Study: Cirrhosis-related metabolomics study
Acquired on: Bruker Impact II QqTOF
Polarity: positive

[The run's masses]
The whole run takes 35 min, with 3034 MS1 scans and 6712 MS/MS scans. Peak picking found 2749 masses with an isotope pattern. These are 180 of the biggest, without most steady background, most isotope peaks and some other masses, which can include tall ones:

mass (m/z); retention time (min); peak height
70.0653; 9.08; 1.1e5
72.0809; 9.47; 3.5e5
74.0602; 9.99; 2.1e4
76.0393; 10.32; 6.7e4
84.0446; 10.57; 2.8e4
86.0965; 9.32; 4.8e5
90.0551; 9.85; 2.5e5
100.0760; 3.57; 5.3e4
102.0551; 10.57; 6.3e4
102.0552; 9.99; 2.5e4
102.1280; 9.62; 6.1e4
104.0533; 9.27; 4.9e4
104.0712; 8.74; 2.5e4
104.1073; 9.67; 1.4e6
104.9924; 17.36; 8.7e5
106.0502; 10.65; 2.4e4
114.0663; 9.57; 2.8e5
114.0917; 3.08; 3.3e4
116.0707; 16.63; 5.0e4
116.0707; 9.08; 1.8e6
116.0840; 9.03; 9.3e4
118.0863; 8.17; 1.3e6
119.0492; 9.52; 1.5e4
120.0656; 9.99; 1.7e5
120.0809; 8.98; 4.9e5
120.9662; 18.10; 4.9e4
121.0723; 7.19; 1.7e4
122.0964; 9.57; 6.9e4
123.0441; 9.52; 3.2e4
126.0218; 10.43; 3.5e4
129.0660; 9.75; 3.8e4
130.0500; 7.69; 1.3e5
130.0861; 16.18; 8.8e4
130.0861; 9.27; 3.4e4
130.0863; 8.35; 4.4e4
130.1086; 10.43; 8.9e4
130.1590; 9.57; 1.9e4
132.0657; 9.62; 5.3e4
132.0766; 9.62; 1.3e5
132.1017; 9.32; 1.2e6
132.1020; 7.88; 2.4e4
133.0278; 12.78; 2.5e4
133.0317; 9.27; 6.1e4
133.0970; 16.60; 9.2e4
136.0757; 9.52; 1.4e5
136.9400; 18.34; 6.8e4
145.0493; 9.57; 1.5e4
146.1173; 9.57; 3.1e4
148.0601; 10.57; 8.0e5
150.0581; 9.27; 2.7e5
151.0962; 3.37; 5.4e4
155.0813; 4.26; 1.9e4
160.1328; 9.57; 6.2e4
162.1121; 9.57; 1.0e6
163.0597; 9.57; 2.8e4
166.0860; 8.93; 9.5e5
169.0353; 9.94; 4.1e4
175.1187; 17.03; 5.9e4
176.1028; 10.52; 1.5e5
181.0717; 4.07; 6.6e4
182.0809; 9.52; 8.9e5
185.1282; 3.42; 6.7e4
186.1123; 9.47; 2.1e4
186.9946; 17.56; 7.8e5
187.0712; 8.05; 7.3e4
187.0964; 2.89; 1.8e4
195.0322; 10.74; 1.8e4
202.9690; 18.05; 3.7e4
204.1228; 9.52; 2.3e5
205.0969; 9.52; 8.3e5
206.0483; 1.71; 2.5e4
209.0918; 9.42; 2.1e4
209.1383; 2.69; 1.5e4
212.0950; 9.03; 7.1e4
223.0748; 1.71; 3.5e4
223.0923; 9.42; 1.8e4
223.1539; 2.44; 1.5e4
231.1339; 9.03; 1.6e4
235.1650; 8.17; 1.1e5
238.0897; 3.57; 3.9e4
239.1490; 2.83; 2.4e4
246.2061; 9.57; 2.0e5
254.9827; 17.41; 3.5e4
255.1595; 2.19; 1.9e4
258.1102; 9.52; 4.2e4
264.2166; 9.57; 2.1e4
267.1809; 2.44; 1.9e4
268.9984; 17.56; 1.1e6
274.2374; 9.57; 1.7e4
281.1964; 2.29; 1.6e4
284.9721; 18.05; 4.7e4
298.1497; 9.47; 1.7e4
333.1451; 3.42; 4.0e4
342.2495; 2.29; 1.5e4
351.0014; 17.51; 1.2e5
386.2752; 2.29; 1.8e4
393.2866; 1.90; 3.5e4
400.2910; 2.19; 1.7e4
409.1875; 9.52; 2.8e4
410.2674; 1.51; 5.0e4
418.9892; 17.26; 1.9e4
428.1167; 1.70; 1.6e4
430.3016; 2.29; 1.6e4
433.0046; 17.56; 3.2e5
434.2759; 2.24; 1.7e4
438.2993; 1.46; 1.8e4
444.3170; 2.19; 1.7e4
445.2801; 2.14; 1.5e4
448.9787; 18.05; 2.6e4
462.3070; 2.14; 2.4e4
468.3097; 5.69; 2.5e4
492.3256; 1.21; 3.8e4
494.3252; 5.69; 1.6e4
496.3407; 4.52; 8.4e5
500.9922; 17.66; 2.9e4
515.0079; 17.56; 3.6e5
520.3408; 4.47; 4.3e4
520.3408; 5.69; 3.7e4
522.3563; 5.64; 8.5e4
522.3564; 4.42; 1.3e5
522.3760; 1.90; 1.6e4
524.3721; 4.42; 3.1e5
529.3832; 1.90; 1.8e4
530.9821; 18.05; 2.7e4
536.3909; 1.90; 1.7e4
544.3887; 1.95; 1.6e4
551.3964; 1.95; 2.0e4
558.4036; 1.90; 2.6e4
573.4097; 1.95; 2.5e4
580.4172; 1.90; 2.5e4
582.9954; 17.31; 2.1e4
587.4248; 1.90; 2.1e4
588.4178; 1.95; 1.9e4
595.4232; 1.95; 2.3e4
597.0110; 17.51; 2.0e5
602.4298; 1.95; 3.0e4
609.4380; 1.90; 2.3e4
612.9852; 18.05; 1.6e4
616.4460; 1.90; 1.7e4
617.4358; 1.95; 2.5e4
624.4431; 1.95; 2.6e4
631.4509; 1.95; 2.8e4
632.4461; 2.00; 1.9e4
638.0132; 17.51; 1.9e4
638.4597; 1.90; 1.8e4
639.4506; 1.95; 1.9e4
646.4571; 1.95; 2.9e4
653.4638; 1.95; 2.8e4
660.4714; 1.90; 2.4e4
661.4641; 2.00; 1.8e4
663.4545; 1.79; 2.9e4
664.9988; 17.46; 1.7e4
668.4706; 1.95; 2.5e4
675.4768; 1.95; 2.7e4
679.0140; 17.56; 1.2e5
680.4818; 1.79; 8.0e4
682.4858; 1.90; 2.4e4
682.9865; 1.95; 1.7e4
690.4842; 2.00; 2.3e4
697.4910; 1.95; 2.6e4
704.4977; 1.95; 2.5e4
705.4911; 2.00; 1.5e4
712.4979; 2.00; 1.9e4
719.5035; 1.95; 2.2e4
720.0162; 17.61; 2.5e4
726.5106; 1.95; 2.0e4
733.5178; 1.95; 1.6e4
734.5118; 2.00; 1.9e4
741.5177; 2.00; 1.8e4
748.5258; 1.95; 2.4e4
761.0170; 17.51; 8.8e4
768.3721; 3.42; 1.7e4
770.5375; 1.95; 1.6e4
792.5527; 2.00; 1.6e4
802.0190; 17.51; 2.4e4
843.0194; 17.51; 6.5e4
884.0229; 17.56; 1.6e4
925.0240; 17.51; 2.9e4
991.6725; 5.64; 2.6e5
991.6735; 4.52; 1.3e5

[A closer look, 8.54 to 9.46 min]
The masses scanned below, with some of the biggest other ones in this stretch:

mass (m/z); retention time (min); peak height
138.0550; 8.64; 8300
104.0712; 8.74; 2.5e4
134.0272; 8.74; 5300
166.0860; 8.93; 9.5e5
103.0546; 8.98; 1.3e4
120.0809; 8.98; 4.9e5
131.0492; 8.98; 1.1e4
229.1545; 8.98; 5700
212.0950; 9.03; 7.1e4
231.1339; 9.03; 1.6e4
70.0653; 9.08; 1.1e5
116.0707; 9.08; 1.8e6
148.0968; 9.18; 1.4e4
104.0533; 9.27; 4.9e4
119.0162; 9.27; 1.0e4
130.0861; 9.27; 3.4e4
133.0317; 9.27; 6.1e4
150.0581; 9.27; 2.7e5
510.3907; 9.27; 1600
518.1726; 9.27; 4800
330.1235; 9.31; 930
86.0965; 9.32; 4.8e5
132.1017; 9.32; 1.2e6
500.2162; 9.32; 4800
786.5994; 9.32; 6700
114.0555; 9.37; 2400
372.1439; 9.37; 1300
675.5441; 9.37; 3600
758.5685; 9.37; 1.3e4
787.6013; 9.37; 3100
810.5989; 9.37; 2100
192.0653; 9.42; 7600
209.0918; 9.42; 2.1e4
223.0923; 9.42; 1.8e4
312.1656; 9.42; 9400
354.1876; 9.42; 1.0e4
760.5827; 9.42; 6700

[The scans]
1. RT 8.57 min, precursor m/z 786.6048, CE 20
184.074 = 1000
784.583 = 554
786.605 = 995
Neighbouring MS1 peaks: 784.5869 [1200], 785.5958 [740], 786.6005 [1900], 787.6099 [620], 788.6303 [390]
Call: Tentative composition C44H85NO8P+. (p = 0.81). Likely class: Glycerophospholipids. This scan alone may not settle the call.
Annotated peaks:
  786.605 = precursor
  184.074 = C5H15NO4P+

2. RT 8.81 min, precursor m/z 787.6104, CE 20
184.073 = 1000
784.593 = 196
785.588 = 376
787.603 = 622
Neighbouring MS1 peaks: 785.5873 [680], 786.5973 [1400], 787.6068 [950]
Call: Tentative composition C44H85NO8P+. What was isolated is the M+1 isotope of that ion. (p = 0.73)

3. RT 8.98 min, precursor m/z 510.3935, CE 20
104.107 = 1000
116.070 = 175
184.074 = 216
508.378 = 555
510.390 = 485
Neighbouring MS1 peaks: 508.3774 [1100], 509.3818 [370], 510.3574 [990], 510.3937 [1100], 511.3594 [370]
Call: C26H57NO6P+; most likely C26H56NO6P as [M+H]+. No structure assigned. (p = 0.95). Likely class: Glycerophospholipids.
Annotated peaks:
  510.390 = precursor
  184.074 = C5H15NO4P+
  116.070 = C5H10NO2+
  104.107 = C5H14NO+

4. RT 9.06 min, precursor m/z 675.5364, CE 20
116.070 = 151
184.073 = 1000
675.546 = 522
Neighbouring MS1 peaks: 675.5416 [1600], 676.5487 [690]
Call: A weak lead: SM 32:1;O2, C37H75N2O6P, [M+H]+. (p = 0.68).
Annotated peaks:
  675.546 = precursor
  184.073 = C5H15NO4P+
  116.070 = C5H10NO2+

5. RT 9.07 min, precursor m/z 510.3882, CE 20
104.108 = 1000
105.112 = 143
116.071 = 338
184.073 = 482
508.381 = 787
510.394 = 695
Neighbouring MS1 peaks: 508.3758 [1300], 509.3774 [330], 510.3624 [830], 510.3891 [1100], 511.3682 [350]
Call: C26H57NO6P+; most likely C26H56NO6P as [M+H]+. No structure assigned. (p = 0.95). Likely class: Glycerophospholipids.
Annotated peaks:
  510.394 = precursor
  184.073 = C5H15NO4P+
  116.071 = C5H10NO2+
  104.108 = C5H14NO+

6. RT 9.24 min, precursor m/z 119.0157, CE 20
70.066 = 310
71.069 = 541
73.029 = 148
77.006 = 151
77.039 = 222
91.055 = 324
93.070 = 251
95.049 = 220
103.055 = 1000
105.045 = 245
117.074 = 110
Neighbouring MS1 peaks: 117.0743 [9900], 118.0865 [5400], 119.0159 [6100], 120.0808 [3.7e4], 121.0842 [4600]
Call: Neutral losses: C2H2O to 77.006. Low-mass fragments fit 73.029 C3H5O2+.

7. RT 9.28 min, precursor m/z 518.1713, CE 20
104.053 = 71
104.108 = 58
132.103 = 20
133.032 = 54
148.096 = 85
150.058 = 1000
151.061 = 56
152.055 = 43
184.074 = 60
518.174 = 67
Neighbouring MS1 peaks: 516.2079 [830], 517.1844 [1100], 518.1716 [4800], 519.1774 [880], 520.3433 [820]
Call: Low-mass fragments fit 148.096 C6H14NO3+, 104.108 C5H14NO+.

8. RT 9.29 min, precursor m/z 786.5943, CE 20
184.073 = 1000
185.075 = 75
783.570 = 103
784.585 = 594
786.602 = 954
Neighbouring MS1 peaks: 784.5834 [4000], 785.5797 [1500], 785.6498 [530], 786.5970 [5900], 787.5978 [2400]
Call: Composition C44H85NO8P+; not identified further. (p = 0.92). Likely class: Glycerophospholipids. This scan alone may not settle the call.
Annotated peaks:
  786.602 = precursor
  184.073 = C5H15NO4P+

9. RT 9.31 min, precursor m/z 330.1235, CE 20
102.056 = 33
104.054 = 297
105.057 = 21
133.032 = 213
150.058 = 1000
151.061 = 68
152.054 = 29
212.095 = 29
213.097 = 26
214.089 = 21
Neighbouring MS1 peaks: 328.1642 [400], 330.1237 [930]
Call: Neutral losses: C6H12O6 to 150.058.

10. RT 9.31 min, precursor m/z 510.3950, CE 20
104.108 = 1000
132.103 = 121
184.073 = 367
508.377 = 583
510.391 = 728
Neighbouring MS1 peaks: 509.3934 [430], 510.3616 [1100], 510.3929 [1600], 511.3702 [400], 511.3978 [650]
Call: C26H57NO6P+; most likely C26H56NO6P as [M+H]+. No structure assigned. (p = 0.96). Likely class: Glycerophospholipids.
Annotated peaks:
  510.391 = precursor
  184.073 = C5H15NO4P+
  132.103 = C6H14NO2+
  104.108 = C5H14NO+

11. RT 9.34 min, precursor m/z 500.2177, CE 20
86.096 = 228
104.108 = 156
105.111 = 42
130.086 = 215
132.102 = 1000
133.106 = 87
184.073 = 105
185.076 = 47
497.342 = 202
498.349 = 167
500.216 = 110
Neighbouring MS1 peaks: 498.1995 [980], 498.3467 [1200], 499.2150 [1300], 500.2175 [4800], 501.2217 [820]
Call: Low-mass fragments fit 104.108 C5H14NO+, 86.096 C5H12N+. Often a marker: 104.108 (choline); isomers are possible. Formula candidates: C27H32F2N3O2S+ 0.37.

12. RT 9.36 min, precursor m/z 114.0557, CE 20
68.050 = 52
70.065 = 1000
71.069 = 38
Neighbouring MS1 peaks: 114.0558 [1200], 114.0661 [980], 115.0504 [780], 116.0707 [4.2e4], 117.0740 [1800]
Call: C5H8NO2+; most likely C5H7NO2 as [M+H]+. No structure assigned. (p = 0.96).
Ranked candidates for C5H7NO2 [M+H]+:
  3,4-Dihydro-2H-pyrrole-5-carboxylic acid, O=C(O)C1=NCCC1: 24%
  6-oxa-1-azabicyclo[3.2.0]heptan-7-one, O=C1OC2CCCN12: 5%
  something else: 71%
Annotated peaks:
  70.065 = C4H8N+ (CO2 lost)
  68.050 = C4H6N+ (CH2O2 lost)

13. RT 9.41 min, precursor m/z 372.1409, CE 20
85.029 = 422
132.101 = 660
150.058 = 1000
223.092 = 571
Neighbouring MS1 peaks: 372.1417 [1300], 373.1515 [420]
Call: Tentative composition C15H27KNO7+. Another ion of the same compound would help confirm this.

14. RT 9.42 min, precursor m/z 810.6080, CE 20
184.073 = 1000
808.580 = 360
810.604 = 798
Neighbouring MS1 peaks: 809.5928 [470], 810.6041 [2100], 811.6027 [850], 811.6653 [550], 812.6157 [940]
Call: Tentative composition C46H85NO8P+. (p = 0.51).
Annotated peaks:
  810.604 = precursor
  184.073 = C5H15NO4P+

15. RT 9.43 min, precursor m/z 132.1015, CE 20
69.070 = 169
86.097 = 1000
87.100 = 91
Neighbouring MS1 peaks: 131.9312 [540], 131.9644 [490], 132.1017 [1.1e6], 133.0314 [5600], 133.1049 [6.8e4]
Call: Likely Isoleucine, CCC(C)C(N)C(=O)O or a close isomer (C6H13NO2, [M+H]+). (p = 0.73). Likely class: Carboxylic acids and derivatives.
Annotated peaks:
  86.097 = C5H12N+ (CH2O2 lost)
  69.070 = C5H9+ (CH5NO2 lost)

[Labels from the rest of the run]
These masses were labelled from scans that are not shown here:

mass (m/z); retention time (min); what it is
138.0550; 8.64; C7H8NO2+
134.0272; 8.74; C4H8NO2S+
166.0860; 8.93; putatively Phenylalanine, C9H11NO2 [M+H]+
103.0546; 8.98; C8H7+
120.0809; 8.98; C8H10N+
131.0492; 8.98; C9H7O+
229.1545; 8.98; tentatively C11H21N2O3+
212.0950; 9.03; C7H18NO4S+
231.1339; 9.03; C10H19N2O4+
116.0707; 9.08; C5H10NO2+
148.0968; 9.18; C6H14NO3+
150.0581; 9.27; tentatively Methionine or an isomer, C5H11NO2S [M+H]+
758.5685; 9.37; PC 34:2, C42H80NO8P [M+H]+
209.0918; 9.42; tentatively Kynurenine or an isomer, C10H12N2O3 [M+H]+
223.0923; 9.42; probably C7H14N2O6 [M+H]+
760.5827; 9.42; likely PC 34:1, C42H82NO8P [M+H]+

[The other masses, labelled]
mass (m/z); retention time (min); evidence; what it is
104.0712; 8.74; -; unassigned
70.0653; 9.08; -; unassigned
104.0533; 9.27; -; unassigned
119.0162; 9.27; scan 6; unassigned
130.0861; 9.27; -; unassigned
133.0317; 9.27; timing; probably [M+H-NH3]+ of the molecule that gives 150.0581 (tentatively Methionine or an isomer)
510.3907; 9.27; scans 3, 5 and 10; probably C26H56NO6P [M+H]+
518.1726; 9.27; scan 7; unassigned
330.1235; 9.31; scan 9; unassigned
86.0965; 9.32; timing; probably an in-source fragment of the molecule that gives 132.1017 (likely Isoleucine or an isomer)
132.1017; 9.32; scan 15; likely Isoleucine or an isomer, C6H13NO2 [M+H]+
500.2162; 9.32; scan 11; unassigned
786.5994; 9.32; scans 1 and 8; tentatively C44H85NO8P+
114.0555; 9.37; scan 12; probably C5H7NO2 [M+H]+
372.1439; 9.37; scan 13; tentatively C15H27KNO7+
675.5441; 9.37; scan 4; tentatively SM 32:1;O2, C37H75N2O6P [M+H]+
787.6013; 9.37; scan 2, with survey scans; probably an isotope peak of 786.5994
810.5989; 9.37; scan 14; tentatively C46H85NO8P+
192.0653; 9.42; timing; probably [M+H-NH3]+ of the molecule that gives 209.0918 (tentatively Kynurenine or an isomer)
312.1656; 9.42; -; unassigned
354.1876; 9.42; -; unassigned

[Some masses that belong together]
- At 9.27 min, 2 masses probably come from one molecule, tentatively Methionine or an isomer (C5H11NO2S): 150.0581 [M+H]+ and 133.0317 [M+H-NH3]+.
- At 9.32 min, 2 masses probably come from one molecule, likely Isoleucine or an isomer (C6H13NO2): 132.1017 [M+H]+ and 86.0965 fragment.
- At 9.42 min, 2 masses probably come from one molecule, tentatively Kynurenine or an isomer (C10H12N2O3): 209.0918 [M+H]+ and 192.0653 [M+H-NH3]+.